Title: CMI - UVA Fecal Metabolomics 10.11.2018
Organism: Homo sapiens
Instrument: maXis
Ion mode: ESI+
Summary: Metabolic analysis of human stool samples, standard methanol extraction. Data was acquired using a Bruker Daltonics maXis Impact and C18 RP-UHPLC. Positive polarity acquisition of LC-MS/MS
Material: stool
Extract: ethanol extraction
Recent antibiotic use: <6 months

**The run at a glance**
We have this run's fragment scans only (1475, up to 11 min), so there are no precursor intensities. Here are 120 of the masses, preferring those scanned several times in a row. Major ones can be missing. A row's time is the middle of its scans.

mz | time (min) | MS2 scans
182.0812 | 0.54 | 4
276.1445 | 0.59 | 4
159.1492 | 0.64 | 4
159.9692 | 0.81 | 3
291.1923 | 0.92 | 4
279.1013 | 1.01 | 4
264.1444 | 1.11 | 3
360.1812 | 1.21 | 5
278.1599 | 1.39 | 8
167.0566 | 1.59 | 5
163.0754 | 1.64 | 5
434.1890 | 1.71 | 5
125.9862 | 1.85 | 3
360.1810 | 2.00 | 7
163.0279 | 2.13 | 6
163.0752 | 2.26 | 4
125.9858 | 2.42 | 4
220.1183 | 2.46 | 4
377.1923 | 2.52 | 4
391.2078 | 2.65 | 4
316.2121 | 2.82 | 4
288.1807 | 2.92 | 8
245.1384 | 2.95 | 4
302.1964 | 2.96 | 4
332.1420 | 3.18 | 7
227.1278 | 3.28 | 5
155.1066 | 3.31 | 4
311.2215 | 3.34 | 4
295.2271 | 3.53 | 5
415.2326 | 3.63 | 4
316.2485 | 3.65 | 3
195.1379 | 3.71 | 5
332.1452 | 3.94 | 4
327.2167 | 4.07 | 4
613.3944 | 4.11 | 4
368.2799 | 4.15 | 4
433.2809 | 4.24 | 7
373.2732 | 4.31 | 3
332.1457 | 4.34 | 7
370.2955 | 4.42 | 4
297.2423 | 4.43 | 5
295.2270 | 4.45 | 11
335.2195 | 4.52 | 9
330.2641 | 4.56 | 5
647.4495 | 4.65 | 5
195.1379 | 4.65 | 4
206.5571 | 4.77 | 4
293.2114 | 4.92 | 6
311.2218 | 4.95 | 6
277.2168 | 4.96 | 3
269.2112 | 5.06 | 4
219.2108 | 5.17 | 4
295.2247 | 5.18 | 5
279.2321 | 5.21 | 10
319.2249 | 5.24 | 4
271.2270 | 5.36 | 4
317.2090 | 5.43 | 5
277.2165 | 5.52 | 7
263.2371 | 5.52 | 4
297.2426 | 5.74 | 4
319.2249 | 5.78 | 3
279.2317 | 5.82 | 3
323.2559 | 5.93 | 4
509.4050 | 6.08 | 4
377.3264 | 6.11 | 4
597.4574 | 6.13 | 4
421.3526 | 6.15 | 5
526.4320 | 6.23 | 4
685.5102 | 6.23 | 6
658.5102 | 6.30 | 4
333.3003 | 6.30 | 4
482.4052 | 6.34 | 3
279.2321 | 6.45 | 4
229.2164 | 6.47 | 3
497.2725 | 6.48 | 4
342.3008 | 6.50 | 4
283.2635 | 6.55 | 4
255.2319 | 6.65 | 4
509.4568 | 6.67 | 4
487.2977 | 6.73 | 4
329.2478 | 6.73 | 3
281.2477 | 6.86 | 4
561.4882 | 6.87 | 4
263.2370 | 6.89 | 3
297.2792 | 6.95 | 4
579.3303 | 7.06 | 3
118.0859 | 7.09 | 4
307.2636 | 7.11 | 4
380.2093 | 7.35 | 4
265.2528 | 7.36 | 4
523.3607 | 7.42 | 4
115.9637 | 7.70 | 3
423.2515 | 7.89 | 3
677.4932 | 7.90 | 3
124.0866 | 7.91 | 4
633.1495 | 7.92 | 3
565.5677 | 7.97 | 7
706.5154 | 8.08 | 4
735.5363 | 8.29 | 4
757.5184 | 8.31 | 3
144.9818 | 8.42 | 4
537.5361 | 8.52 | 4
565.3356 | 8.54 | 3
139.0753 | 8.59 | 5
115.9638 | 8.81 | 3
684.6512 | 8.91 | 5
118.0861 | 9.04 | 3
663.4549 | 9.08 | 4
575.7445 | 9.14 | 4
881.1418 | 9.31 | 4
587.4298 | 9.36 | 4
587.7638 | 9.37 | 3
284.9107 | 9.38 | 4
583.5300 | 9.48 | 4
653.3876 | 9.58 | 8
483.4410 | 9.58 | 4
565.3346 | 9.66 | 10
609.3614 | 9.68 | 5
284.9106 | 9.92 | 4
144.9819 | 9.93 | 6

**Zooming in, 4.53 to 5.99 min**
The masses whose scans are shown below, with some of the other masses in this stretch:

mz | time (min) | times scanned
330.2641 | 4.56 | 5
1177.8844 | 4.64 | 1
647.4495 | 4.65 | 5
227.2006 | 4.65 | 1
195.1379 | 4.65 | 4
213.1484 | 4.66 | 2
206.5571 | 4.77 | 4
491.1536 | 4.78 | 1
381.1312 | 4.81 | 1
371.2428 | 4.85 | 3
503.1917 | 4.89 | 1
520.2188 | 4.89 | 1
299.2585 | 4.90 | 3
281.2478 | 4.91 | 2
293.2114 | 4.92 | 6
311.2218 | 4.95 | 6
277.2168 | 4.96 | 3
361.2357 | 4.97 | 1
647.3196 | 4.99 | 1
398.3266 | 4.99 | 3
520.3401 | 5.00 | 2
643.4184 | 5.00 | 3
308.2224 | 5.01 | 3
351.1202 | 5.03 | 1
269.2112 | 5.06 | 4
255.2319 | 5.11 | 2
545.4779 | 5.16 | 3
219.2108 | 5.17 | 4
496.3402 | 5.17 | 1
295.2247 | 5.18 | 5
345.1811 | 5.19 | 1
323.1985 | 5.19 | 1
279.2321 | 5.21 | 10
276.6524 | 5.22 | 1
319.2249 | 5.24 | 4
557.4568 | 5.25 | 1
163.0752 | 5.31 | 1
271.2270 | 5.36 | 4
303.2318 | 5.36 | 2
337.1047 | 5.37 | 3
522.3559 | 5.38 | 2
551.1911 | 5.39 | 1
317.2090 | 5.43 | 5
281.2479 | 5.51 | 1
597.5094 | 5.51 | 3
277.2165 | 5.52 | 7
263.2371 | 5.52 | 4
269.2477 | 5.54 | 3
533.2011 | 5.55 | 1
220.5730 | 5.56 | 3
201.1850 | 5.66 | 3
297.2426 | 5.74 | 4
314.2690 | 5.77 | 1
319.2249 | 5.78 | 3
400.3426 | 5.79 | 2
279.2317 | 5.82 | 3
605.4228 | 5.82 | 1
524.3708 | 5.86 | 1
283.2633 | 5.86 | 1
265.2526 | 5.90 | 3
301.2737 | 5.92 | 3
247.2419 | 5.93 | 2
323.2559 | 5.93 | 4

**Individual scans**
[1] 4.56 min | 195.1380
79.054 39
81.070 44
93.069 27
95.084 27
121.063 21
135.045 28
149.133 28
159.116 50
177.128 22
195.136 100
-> The ion is C12H19O2+.
Peak formulas, by exact mass: 79.054: C6H7+ | 81.070: C6H9+ | 93.069: C7H9+ | 95.084: C7H11+ | 149.133: C11H17+ (loss of CH2O2) | 159.116: C12H15+ (loss of 2 H2O) | 195.136: precursor

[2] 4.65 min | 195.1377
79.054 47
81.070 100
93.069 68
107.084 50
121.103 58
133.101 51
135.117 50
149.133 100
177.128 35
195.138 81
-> The ion is C12H19O2+.

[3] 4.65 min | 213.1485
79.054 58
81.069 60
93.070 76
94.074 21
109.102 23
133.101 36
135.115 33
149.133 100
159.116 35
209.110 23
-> The ion is C12H21O3+.
Peak formulas, by exact mass: 79.054: C6H7+ | 81.069: C6H9+ | 93.070: C7H9+ | 133.101: C10H13+ | 149.133: C11H17+ (loss of CH2O2 + H2O) | 159.116: C12H15+ (loss of 3 H2O)

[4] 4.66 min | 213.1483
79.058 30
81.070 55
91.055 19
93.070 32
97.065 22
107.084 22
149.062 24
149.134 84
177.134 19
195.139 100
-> The ion is C12H21O3+.

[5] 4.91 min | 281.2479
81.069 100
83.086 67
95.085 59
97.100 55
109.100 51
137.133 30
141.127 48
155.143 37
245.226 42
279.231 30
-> The ion is C18H33O2+.
Peak formulas, by exact mass: 81.069: C6H9+ | 83.086: C6H11+ | 95.085: C7H11+ | 109.100: C8H13+ | 137.133: C10H17+ | 141.127: C9H17O+ | 155.143: C10H19O+ | 245.226: C18H29+ (loss of 2 H2O)

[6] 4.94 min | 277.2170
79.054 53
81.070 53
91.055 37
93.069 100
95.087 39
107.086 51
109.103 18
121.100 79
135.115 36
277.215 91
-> The ion is C18H29O2+.
Peak formulas, by exact mass: 79.054: C6H7+ | 81.070: C6H9+ | 91.055: C7H7+ | 93.069: C7H9+ | 107.086: C8H11+ | 121.100: C9H13+ | 277.215: precursor

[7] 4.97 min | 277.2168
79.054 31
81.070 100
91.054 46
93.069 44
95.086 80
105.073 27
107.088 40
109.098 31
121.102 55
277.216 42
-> The ion is C18H29O2+.
Peak formulas, by exact mass: 79.054: C6H7+ | 81.070: C6H9+ | 91.054: C7H7+ | 93.069: C7H9+ | 95.086: C7H11+ | 277.216: precursor

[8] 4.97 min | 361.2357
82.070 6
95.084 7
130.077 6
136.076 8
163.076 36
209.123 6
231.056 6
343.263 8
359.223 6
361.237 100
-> No confident match or formula.

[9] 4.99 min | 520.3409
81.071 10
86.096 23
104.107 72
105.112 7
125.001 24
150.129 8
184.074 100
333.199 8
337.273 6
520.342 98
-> Level 3: LPC 18:2 | C26H50NO7P | [M+H]+.
Peak formulas, by exact mass: 86.096: C5H12N+ | 104.107: C5H14NO+ | 184.074: C5H15NO4P+ | 337.273: C21H37O3+ | 520.342: precursor

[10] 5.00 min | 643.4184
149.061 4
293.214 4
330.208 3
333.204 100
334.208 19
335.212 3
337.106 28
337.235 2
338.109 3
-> The ion is C36H60NaO8+.
Peak formulas, by exact mass: 333.204: C20H29O4+

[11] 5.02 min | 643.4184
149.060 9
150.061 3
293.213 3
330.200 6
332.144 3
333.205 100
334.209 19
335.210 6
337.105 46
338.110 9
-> The ion is C36H60NaO8+.
Peak formulas, by exact mass: 333.205: C20H29O4+

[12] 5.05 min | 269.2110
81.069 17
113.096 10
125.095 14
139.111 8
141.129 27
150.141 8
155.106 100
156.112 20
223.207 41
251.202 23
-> The ion is C16H29O3+. This scan alone may not settle the call.
Peak formulas, by exact mass: 81.069: C6H9+ | 113.096: C7H13O+ | 125.095: C8H13O+ | 139.111: C9H15O+ | 155.106: C9H15O2+

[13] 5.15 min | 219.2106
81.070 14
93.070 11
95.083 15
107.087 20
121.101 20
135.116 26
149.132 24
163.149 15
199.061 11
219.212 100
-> The ion is C16H27+. This scan alone may not settle the call.

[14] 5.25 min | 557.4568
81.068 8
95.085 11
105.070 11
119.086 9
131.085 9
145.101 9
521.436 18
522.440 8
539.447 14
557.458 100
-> The ion is C36H61O4+. This scan alone may not settle the call.
Peak formulas, by exact mass: 95.085: C7H11+ | 105.070: C8H9+ | 131.085: C10H11+ | 145.101: C11H13+ | 521.436: C36H57O2+ (loss of 2 H2O) | 557.458: precursor

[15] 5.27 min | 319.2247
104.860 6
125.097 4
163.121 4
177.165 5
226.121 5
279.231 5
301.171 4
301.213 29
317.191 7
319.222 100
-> A weak lead: FA 18:2;O, C18H32O3, [M+Na]+.

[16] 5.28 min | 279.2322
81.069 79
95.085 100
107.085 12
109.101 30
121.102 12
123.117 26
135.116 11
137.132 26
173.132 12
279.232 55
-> Likely the lipid FA 18:3 (C18H30O2, [M+H]+).
Peak formulas, by exact mass: 81.069: C6H9+ | 95.085: C7H11+ | 107.085: C8H11+ | 109.101: C8H13+ | 121.102: C9H13+ | 123.117: C9H15+ | 135.116: C10H15+ | 137.132: C10H17+ | 279.232: precursor

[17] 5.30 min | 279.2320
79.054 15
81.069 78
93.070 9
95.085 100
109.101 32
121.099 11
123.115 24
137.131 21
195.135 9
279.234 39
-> Likely the lipid FA 18:3 (C18H30O2, [M+H]+).
Peak formulas, by exact mass: 79.054: C6H7+ | 81.069: C6H9+ | 93.070: C7H9+ | 95.085: C7H11+ | 109.101: C8H13+ | 137.131: C10H17+ | 279.234: precursor

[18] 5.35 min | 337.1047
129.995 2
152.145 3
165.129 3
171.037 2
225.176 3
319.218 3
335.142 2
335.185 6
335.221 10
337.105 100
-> Tentative composition C18H18NaO5+. This ion alone may not settle the call.

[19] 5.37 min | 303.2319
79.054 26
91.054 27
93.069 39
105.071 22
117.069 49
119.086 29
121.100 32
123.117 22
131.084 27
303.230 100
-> The ion is C20H31O2+.

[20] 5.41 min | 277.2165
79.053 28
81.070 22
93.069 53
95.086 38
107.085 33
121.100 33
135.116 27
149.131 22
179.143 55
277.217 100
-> The ion is C18H29O2+. This scan alone may not settle the call.
Peak formulas, by exact mass: 81.070: C6H9+ | 95.086: C7H11+ | 107.085: C8H11+ | 121.100: C9H13+ | 135.116: C10H15+ | 149.131: C11H17+ | 179.143: C12H19O+ (loss of C6H10O) | 277.217: precursor

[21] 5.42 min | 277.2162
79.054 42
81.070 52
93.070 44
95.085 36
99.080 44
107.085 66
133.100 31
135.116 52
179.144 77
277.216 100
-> The ion is C18H29O2+.
Peak formulas, by exact mass: 79.054: C6H7+ | 81.070: C6H9+ | 93.070: C7H9+ | 95.085: C7H11+ | 99.080: C6H11O+ | 107.085: C8H11+ | 135.116: C10H15+ | 277.216: precursor

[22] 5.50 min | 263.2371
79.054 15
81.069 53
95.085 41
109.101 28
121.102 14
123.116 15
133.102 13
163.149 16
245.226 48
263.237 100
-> A weak lead: FA 18:2, C18H32O2, [M+H-H2O]+.
Peak formulas, by exact mass: 79.054: C6H7+ | 81.069: C6H9+ | 95.085: C7H11+ | 109.101: C8H13+ | 245.226: C18H29+ (loss of H2O) | 263.237: precursor

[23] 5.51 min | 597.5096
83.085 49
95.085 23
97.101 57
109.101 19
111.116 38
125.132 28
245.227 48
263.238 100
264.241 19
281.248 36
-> The ion is C36H69O6+. Likely class: Fatty Acyls.
Peak formulas, by exact mass: 83.085: C6H11+ | 95.085: C7H11+ | 97.101: C7H13+ | 109.101: C8H13+ | 111.116: C8H15+ | 125.132: C9H17+ | 245.227: C18H29+

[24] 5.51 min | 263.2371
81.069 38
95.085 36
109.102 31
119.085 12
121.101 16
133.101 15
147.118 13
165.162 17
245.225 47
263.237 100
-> A weak lead: FA 18:2, C18H32O2, [M+H-H2O]+.
Peak formulas, by exact mass: 81.069: C6H9+ | 95.085: C7H11+ | 109.102: C8H13+ | 119.085: C9H11+ | 121.101: C9H13+ | 133.101: C10H13+ | 245.225: C18H29+ (loss of H2O) | 263.237: precursor

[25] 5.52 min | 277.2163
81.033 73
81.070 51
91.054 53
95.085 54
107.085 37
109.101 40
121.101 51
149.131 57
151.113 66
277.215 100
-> The ion is C18H29O2+.

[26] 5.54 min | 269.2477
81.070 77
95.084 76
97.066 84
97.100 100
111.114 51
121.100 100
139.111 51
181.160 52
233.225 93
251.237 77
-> The ion is C17H33O2+.

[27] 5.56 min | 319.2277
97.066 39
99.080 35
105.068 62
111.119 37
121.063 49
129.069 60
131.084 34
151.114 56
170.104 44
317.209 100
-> Tentative composition C20H31O3+.

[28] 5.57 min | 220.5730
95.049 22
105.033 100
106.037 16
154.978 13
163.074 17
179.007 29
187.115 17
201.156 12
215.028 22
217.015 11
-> Unassigned.

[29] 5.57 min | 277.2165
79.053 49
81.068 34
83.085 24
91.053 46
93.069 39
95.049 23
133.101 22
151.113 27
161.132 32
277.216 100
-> The ion is C18H29O2+.

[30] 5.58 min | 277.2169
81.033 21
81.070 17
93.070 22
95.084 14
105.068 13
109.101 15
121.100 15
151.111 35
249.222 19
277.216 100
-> The ion is C18H29O2+.

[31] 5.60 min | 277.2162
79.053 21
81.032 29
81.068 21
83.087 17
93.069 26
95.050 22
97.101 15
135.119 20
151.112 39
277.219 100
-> By mass alone: 151.112 C10H15O+, 97.101 C7H13+.

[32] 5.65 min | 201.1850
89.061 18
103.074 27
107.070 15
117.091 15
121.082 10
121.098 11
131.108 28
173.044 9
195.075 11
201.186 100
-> Ion C12H25O2+, likely [M+H]+ of C12H24O2; structure open.

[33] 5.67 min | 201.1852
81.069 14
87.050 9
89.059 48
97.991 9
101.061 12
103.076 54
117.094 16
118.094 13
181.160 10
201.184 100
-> Ion C12H25O2+, likely [M+H]+ of C12H24O2; structure open.

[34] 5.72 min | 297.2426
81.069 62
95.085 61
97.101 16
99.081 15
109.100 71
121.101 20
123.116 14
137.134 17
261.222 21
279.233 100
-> The ion is C18H33O3+.
Peak formulas, by exact mass: 81.069: C6H9+ | 95.085: C7H11+ | 97.101: C7H13+ | 99.081: C6H11O+ | 109.100: C8H13+ | 121.101: C9H13+ | 123.116: C9H15+

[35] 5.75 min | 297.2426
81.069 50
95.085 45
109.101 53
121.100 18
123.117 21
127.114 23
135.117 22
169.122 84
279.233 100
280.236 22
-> The ion is C18H33O3+.
Peak formulas, by exact mass: 81.069: C6H9+ | 95.085: C7H11+ | 109.101: C8H13+ | 121.100: C9H13+ | 123.117: C9H15+ | 135.117: C10H15+ | 169.122: C10H17O2+

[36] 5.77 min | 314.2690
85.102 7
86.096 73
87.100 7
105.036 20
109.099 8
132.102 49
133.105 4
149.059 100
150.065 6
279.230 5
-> Ion C18H36NO3+, likely [M+H]+ of C18H35NO3; structure open.
Peak formulas, by exact mass: 86.096: C5H12N+ | 132.102: C6H14NO2+
Possible structures for C18H35NO3 [M+H]+ (probability): 0.13 2-(dodecanoylamino)-4-methylpentanoic acid, CCCCCCCCCCCC(=O)NC(CC(C)C)C(=O)O | 0.87 other

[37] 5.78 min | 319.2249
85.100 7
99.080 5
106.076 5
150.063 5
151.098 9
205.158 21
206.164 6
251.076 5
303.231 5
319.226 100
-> By mass alone: 151.098 C7H11N4+, 99.080 C6H11O+.

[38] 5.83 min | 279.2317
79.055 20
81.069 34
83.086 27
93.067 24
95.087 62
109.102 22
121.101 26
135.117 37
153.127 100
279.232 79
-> The ion is C18H31O2+. This scan alone may not settle the call.
Peak formulas, by exact mass: 79.055: C6H7+ | 81.069: C6H9+ | 83.086: C6H11+ | 109.102: C8H13+ | 121.101: C9H13+ | 135.117: C10H15+ | 153.127: C10H17O+ | 279.232: precursor

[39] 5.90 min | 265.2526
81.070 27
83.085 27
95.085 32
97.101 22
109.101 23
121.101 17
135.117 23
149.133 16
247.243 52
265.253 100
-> The ion is C18H33O+.
Peak formulas, by exact mass: 81.070: C6H9+ | 83.085: C6H11+ | 95.085: C7H11+ | 97.101: C7H13+ | 109.101: C8H13+ | 121.101: C9H13+ | 135.117: C10H15+ | 149.133: C11H17+ | 265.253: precursor

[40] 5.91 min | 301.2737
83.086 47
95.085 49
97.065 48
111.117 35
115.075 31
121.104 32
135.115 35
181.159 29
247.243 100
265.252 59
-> Ion C18H37O3+, likely [M+H]+ of C18H36O3; structure open.

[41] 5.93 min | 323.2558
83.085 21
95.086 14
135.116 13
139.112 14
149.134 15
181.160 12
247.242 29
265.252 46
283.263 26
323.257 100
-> Elutes with scan 40, and the two masses fit one molecule, C18H36O3, as [M+H]+ there and [M+Na]+ here. Without that clue: By mass alone: 83.085 C6H11+.

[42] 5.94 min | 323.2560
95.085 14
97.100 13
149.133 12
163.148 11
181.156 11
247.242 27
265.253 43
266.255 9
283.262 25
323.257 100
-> Appears at about the same time as scan 40, and together they fit one molecule, C18H36O3, as [M+H]+ there and [M+Na]+ here. Without that clue: By mass alone: 163.148 C12H19+, 95.085 C7H11+.

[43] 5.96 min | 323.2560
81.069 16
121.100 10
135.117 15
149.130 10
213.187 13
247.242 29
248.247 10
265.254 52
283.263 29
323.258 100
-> Comes out with scan 40, and the two masses fit one molecule, C18H36O3, as [M+H]+ there and [M+Na]+ here. Without that clue: By mass alone: 81.069 C6H9+.

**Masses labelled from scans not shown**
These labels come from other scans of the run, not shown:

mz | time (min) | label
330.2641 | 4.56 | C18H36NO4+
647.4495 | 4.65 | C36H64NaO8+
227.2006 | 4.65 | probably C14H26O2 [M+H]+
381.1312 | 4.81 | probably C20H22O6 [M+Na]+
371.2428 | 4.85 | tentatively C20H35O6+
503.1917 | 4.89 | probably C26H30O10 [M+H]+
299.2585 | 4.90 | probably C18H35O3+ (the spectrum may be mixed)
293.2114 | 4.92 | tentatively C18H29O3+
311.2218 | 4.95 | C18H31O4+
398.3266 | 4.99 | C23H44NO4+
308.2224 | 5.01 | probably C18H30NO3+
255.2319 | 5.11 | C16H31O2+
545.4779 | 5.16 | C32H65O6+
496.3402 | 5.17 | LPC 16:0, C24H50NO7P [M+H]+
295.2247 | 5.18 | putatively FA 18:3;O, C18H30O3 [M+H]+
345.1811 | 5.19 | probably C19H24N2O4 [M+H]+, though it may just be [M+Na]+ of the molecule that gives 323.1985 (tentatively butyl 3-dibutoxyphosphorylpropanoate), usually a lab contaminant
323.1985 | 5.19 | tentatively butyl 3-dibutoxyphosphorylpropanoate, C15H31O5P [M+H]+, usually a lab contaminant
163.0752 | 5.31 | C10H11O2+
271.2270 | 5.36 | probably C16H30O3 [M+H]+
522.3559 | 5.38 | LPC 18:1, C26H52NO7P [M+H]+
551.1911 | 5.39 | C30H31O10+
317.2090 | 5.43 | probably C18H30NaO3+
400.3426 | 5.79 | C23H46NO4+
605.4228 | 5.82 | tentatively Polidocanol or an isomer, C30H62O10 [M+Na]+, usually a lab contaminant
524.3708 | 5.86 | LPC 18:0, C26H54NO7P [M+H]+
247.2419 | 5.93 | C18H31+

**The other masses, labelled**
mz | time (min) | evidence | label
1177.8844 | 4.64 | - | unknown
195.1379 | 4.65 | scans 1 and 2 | C12H19O2+
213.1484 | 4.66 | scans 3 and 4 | C12H21O3+
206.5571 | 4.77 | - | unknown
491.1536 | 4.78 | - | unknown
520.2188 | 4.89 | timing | probably [M+NH4]+ of the molecule that gives 503.1917 (C26H30O10)
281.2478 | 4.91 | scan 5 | C18H33O2+
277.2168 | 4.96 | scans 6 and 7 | C18H29O2+
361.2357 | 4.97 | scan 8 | unknown
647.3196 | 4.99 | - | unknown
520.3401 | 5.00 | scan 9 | LPC 18:2, C26H50NO7P [M+H]+
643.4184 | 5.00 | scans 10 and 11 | C36H60NaO8+
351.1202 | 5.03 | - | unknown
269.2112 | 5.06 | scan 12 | probably C16H29O3+
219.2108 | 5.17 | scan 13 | probably C16H27+
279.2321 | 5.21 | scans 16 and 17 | likely FA 18:3, C18H30O2 [M+H]+
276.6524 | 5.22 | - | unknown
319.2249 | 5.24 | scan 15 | tentatively FA 18:2;O, C18H32O3 [M+Na]+
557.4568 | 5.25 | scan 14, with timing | probably [2M+H]+ of the molecule that gives 279.2321 (likely FA 18:3)
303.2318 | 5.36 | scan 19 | probably C20H31O2+
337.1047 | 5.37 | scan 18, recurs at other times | tentatively C18H18NaO5+ (perhaps background, or a peak's tail)
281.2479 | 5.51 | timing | probably [M+H]+ of the molecule that gives 263.2371 (tentatively FA 18:2)
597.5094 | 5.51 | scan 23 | C36H69O6+
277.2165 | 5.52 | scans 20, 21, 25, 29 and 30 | probably C18H29O2+
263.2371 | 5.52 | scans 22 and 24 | tentatively FA 18:2, C18H32O2 [M+H-H2O]+
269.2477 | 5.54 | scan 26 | probably C17H33O2+
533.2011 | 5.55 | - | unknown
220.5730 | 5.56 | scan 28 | unknown
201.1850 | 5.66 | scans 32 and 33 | probably C12H24O2 [M+H]+
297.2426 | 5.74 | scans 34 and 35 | C18H33O3+
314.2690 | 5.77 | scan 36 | probably C18H35NO3 [M+H]+
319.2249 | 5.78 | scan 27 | tentatively C20H31O3+
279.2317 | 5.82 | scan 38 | probably C18H31O2+
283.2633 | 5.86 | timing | probably [M+H-H2O]+ of the molecule that gives 301.2737 (C18H36O3)
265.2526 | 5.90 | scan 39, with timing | probably [M+H-2H2O]+ of the molecule that gives 301.2737 (C18H36O3)
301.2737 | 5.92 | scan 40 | probably C18H36O3 [M+H]+
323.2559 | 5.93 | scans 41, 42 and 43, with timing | probably [M+Na]+ of the molecule that gives 301.2737 (C18H36O3)

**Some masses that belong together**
- At 4.89 min, 2 masses probably come from one molecule, C26H30O10: 503.1917 [M+H]+ and 520.2188 [M+NH4]+.
- At 5.21 min, 2 masses probably come from one molecule, likely FA 18:3 (C18H30O2): 279.2321 [M+H]+ and 557.4568 [2M+H]+.
- At 5.52 min, 2 masses probably come from one molecule, tentatively FA 18:2 (C18H32O2): 263.2371 [M+H-H2O]+ and 281.2479 [M+H]+.
- At 5.92 min, 4 masses probably come from one molecule, C18H36O3: 301.2737 [M+H]+, 323.2559 [M+Na]+, 283.2633 [M+H-H2O]+ and 265.2526 [M+H-2H2O]+.